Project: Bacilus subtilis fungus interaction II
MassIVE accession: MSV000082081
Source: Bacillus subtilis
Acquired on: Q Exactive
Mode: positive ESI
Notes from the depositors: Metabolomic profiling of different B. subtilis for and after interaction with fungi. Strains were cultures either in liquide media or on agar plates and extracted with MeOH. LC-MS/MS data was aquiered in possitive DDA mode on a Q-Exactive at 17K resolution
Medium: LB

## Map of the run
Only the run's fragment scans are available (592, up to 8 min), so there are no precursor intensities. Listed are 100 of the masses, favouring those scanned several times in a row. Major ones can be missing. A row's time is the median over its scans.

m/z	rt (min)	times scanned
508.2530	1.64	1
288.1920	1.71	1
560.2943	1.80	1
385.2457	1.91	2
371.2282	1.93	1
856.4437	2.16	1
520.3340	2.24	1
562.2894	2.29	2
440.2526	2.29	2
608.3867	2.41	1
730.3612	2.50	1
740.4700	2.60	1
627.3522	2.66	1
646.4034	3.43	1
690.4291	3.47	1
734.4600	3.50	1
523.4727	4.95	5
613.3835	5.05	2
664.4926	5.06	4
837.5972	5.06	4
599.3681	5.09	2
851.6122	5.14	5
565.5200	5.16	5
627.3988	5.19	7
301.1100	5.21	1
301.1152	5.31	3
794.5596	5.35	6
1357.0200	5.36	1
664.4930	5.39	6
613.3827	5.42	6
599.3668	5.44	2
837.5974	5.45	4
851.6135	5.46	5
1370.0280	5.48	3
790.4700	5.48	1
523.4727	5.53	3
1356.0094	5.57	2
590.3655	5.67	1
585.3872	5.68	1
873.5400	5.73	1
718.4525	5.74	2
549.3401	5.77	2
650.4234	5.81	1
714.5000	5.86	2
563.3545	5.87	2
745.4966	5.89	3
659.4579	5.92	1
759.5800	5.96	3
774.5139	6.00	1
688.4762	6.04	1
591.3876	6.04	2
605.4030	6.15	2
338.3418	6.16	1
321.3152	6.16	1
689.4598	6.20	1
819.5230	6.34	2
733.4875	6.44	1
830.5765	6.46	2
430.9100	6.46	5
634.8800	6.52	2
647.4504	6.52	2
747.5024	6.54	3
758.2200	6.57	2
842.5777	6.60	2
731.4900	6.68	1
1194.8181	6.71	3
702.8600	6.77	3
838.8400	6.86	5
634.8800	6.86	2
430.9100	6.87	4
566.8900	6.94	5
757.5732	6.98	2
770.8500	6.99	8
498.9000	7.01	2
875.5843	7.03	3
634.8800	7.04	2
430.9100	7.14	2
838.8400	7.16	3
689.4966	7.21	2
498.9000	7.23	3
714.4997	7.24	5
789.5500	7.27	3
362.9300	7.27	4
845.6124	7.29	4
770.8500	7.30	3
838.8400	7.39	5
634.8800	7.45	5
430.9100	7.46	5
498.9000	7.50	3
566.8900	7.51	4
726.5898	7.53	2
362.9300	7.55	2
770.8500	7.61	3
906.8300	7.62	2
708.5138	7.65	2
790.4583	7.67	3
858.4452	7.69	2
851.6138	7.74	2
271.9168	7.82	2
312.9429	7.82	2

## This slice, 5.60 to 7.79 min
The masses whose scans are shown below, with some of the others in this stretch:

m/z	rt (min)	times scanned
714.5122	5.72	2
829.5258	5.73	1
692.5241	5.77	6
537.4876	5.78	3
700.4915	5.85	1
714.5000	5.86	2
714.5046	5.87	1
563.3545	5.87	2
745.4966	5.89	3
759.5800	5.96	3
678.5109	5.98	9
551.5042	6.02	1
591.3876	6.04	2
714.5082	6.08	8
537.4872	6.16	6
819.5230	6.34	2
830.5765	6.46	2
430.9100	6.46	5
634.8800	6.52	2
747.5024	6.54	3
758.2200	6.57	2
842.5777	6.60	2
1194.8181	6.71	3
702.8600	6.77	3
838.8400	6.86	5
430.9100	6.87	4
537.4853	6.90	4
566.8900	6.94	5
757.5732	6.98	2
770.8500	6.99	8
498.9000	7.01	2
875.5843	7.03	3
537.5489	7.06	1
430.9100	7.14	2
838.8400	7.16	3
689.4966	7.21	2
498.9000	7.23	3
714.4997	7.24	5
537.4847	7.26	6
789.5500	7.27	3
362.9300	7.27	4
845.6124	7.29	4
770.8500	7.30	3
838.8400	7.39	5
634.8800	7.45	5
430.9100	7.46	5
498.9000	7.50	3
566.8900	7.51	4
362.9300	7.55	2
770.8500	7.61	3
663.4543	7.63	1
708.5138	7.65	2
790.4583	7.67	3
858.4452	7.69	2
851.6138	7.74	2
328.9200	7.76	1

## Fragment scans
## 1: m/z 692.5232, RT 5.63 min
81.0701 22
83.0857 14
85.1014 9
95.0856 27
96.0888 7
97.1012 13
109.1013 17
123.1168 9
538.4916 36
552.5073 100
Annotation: Ion formula C37H75NO8P+; adduct and structure open.

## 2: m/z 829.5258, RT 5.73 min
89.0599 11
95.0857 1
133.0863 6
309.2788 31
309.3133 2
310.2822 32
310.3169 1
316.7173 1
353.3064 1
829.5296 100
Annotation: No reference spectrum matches. No formula scored well. Small ions: 133.0863 C6H13O3+, 89.0599 C4H9O2+.

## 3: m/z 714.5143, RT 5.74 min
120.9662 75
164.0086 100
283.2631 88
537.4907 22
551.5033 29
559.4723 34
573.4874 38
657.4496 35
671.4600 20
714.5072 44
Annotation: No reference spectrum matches. No formula scored well.

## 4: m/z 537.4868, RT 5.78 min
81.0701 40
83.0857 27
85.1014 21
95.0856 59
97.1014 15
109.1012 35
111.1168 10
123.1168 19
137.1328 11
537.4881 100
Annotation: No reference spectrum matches. Tentative formulas, best first: C34H65O4+ 0.58. If C34H65O4+: assigned ions: 137.1328 C10H17+, 123.1168 C9H15+, 111.1168 C8H15+, 109.1012 C8H13+, 97.1014 C7H13+, 95.0856 C7H11+, 85.1014 C6H13+, 83.0857 C6H11+, 81.0701 C6H9+.

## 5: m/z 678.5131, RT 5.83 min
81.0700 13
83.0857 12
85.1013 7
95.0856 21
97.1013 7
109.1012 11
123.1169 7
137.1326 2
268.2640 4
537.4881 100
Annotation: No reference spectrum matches. Tentative formulas, best first: C36H72NO10+ 0.18. Small ions: 123.1169 C9H15+, 109.1012 C8H13+, 97.1013 C7H13+, 95.0856 C7H11+, 85.1013 C6H13+, 83.0857 C6H11+, 81.0700 C6H9+.

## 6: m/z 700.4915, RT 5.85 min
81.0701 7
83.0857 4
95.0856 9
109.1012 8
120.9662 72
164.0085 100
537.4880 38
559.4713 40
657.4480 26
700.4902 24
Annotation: Ion C36H72NNaO8P+, likely [M+Na]+ of C36H72NO8P; structure open. Likely class: Glycerophospholipids. A better scan would help confirm this.
Peaks:
700.4902 precursor
657.4480 C34H67NaO8P+ (C2H5N lost)
559.4713 C34H64NaO4+
164.0085 C2H8NNaO4P+
109.1012 C8H13+
95.0856 C7H11+
81.0701 C6H9+

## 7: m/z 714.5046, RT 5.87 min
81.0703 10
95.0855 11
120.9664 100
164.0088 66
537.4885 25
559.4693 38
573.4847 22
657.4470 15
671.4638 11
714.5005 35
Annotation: Ion formula C37H74NNaO8P+; adduct and structure open. Likely class: Glycerophospholipids.
Peaks:
714.5005 precursor
671.4638 C35H69NaO8P+ (C2H5N lost)
657.4470 C34H67NaO8P+ (C3H7N lost)
573.4847 C35H66NaO4+
559.4693 C34H64NaO4+
164.0088 C2H8NNaO4P+
95.0855 C7H11+
81.0703 C6H9+

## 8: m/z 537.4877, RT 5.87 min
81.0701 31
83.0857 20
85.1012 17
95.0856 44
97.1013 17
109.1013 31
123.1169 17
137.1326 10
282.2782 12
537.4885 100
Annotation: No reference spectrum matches. Tentative formulas, best first: C34H65O4+ 0.88. If C34H65O4+: assigned product ions: 137.1326 C10H17+, 123.1169 C9H15+, 109.1013 C8H13+, 97.1013 C7H13+, 95.0856 C7H11+, 85.1012 C6H13+, 83.0857 C6H11+, 81.0701 C6H9+.

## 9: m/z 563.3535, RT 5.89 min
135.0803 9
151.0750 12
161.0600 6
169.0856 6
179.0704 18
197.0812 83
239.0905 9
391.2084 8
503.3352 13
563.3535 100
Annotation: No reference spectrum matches. Tentative formulas, best first: C27H51N2O10+ 0.27.

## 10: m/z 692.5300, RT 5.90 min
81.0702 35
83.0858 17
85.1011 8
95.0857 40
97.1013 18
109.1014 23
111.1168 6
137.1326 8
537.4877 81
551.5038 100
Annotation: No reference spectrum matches. Tentative formulas, best first: C37H74NO10+ 0.62. The first would be C37H70O10 as [M+NH4]+. If C37H74NO10+: assigned ions: 551.5038 C35H67O4+, 537.4877 C34H65O4+, 137.1326 C10H17+, 111.1168 C8H15+, 109.1014 C8H13+, 97.1013 C7H13+, 95.0857 C7H11+, 85.1011 C6H13+, 83.0858 C6H11+, 81.0702 C6H9+.

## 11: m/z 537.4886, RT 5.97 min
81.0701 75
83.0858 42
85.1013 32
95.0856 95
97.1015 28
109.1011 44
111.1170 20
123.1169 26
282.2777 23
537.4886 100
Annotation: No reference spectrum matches. Tentative formulas, best first: C34H65O4+ 0.88. The first would be C34H64O4 as [M+H]+. If C34H65O4+: peaks explained: 123.1169 C9H15+, 111.1170 C8H15+, 109.1011 C8H13+, 97.1015 C7H13+, 95.0856 C7H11+, 85.1013 C6H13+, 83.0858 C6H11+, 81.0701 C6H9+.

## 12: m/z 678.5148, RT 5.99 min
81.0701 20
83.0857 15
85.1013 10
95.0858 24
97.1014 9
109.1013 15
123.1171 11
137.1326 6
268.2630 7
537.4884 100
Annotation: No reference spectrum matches. Tentative formulas, best first: C36H72NO10+ 0.75. The first would be C36H68O10 as [M+NH4]+. If C36H72NO10+: fragments: 537.4884 C34H65O4+, 268.2630 C17H34NO+, 137.1326 C10H17+, 123.1171 C9H15+, 109.1013 C8H13+, 97.1014 C7H13+, 95.0858 C7H11+, 85.1013 C6H13+, 83.0857 C6H11+, 81.0701 C6H9+.

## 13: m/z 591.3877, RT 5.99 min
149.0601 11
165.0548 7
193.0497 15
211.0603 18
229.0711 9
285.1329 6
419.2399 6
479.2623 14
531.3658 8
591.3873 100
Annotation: Tentative composition C32H56NaO8+.
Peaks:
591.3873 precursor
531.3658 C30H52NaO6+ (C2H4O2 lost)
479.2623 C24H40NaO8+
419.2399 C22H36NaO6+
285.1329 C14H21O6+
229.0711 C10H13O6+
211.0603 C10H11O5+
193.0497 C10H9O4+
165.0548 C9H9O3+
149.0601 C9H9O2+

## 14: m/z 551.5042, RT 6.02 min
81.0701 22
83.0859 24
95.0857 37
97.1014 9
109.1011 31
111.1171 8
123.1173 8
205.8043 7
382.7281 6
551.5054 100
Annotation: Tentative composition C35H67O4+.
Peaks:
551.5054 precursor
123.1173 C9H15+
111.1171 C8H15+
109.1011 C8H13+
97.1014 C7H13+
95.0857 C7H11+
83.0859 C6H11+
81.0701 C6H9+

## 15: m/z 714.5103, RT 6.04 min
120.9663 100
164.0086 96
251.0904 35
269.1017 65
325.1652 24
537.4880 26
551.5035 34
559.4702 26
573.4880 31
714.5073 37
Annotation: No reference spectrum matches. No formula scored well.

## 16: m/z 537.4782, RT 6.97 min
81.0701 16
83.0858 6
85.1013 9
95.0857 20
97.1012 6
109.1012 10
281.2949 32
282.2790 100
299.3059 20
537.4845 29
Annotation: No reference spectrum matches. Tentative formulas, best first: C36H61N2O+ 0.89. The first would be C36H60N2O as [M+H]+. If C36H61N2O+: fragments: 299.3059 C18H39N2O+, 282.2790 C18H36NO+, 281.2949 C18H37N2+, 109.1012 C8H13+, 97.1012 C7H13+, 95.0857 C7H11+, 85.1013 C6H13+, 83.0858 C6H11+, 81.0701 C6H9+.

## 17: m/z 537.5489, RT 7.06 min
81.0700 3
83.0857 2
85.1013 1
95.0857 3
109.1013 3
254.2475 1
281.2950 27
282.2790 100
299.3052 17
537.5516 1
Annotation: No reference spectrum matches. Tentative formulas, best first: C33H69N4O+ 0.15.

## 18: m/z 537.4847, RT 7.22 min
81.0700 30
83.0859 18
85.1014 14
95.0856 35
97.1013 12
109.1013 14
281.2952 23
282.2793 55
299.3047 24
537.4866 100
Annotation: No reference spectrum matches. No formula scored well. Small ions: 109.1013 C8H13+, 97.1013 C7H13+, 95.0856 C7H11+, 85.1014 C6H13+, 83.0859 C6H11+, 81.0700 C6H9+.

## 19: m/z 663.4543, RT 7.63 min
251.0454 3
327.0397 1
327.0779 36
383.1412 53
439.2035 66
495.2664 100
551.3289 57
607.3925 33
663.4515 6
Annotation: Likely Tris(2,4-di-tert-butylphenyl)phosphate, CC(C)(C)c1ccc(OP(=O)(Oc2ccc(C(C)(C)C)cc2C(C)(C)C)Oc2ccc(C(C)(C)C)cc2C(C)(C)C)c(C(C)(C)C)c1 or a close isomer (C42H63O4P, [M+H]+). Likely class: Organic phosphoric acids and derivatives.
Ranked candidates for C42H63O4P [M+H]+:
Tris(2,4-di-tert-butylphenyl)phosphate, CC(C)(C)c1ccc(OP(=O)(Oc2ccc(C(C)(C)C)cc2C(C)(C)C)Oc2ccc(C(C)(C)C)cc2C(C)(C)C)c(C(C)(C)C)c1: 50%
tris(3,5-ditert-butylphenyl) phosphate, CC(C)(C)c1cc(OP(=O)(Oc2cc(C(C)(C)C)cc(C(C)(C)C)c2)Oc2cc(C(C)(C)C)cc(C(C)(C)C)c2)cc(C(C)(C)C)c1: 4%
other: 46%
Peaks:
663.4515 precursor
607.3925 C38H56O4P+ (C4H8 lost)
551.3289 C34H48O4P+
495.2664 C30H40O4P+
439.2035 C26H32O4P+
383.1412 C22H24O4P+
327.0779 C18H16O4P+

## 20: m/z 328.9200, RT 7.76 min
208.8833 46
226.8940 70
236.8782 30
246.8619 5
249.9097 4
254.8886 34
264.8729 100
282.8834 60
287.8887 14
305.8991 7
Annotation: Likely inorganic or metal-containing ion.

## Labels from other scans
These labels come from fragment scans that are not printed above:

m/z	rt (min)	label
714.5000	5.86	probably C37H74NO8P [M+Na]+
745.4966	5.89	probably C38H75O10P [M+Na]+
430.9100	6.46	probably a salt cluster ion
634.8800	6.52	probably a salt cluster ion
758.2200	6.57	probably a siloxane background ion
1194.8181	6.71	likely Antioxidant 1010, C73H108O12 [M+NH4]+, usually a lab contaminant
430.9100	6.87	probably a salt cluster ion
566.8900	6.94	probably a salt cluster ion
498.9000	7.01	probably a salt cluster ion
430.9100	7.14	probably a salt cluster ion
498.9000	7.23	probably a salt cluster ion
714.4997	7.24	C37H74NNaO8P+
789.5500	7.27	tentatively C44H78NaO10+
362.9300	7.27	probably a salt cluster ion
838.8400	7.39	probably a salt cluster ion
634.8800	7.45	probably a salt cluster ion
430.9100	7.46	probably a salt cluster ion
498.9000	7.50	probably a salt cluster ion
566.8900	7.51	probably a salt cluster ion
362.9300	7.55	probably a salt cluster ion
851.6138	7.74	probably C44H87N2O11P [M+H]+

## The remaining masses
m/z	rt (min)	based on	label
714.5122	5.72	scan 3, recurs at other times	unknown (perhaps background, or a peak's tail)
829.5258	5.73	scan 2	unknown
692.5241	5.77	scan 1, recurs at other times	probably C37H75NO8P+ (perhaps background, or a peak's tail)
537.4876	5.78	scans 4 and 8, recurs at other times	unknown (perhaps background, or a peak's tail)
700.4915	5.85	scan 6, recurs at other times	probably C36H72NO8P [M+Na]+ (perhaps background, or a peak's tail)
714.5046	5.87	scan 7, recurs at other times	C37H74NNaO8P+ (perhaps background, or a peak's tail)
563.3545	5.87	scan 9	unknown
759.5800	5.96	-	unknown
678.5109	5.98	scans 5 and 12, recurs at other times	unknown (perhaps background, or a peak's tail)
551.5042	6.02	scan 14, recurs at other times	tentatively C35H67O4+ (perhaps background, or a peak's tail)
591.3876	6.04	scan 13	tentatively C32H56NaO8+
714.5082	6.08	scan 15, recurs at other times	unknown (perhaps background, or a peak's tail)
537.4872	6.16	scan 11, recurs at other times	unknown (perhaps background, or a peak's tail)
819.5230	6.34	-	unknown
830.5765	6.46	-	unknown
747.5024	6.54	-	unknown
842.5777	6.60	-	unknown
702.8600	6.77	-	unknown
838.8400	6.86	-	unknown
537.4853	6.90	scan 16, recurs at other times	unknown (perhaps background, or a peak's tail)
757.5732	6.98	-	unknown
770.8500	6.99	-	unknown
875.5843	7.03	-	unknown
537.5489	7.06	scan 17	unknown
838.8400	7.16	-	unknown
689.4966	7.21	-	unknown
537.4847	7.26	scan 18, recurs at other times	unknown (perhaps background, or a peak's tail)
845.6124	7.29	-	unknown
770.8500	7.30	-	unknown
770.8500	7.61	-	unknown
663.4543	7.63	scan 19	likely Tris(2,4-di-tert-butylphenyl)phosphate or an isomer, C42H63O4P [M+H]+, usually a lab contaminant
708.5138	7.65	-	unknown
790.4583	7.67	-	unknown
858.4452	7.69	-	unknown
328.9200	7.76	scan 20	probably an inorganic or metal-containing ion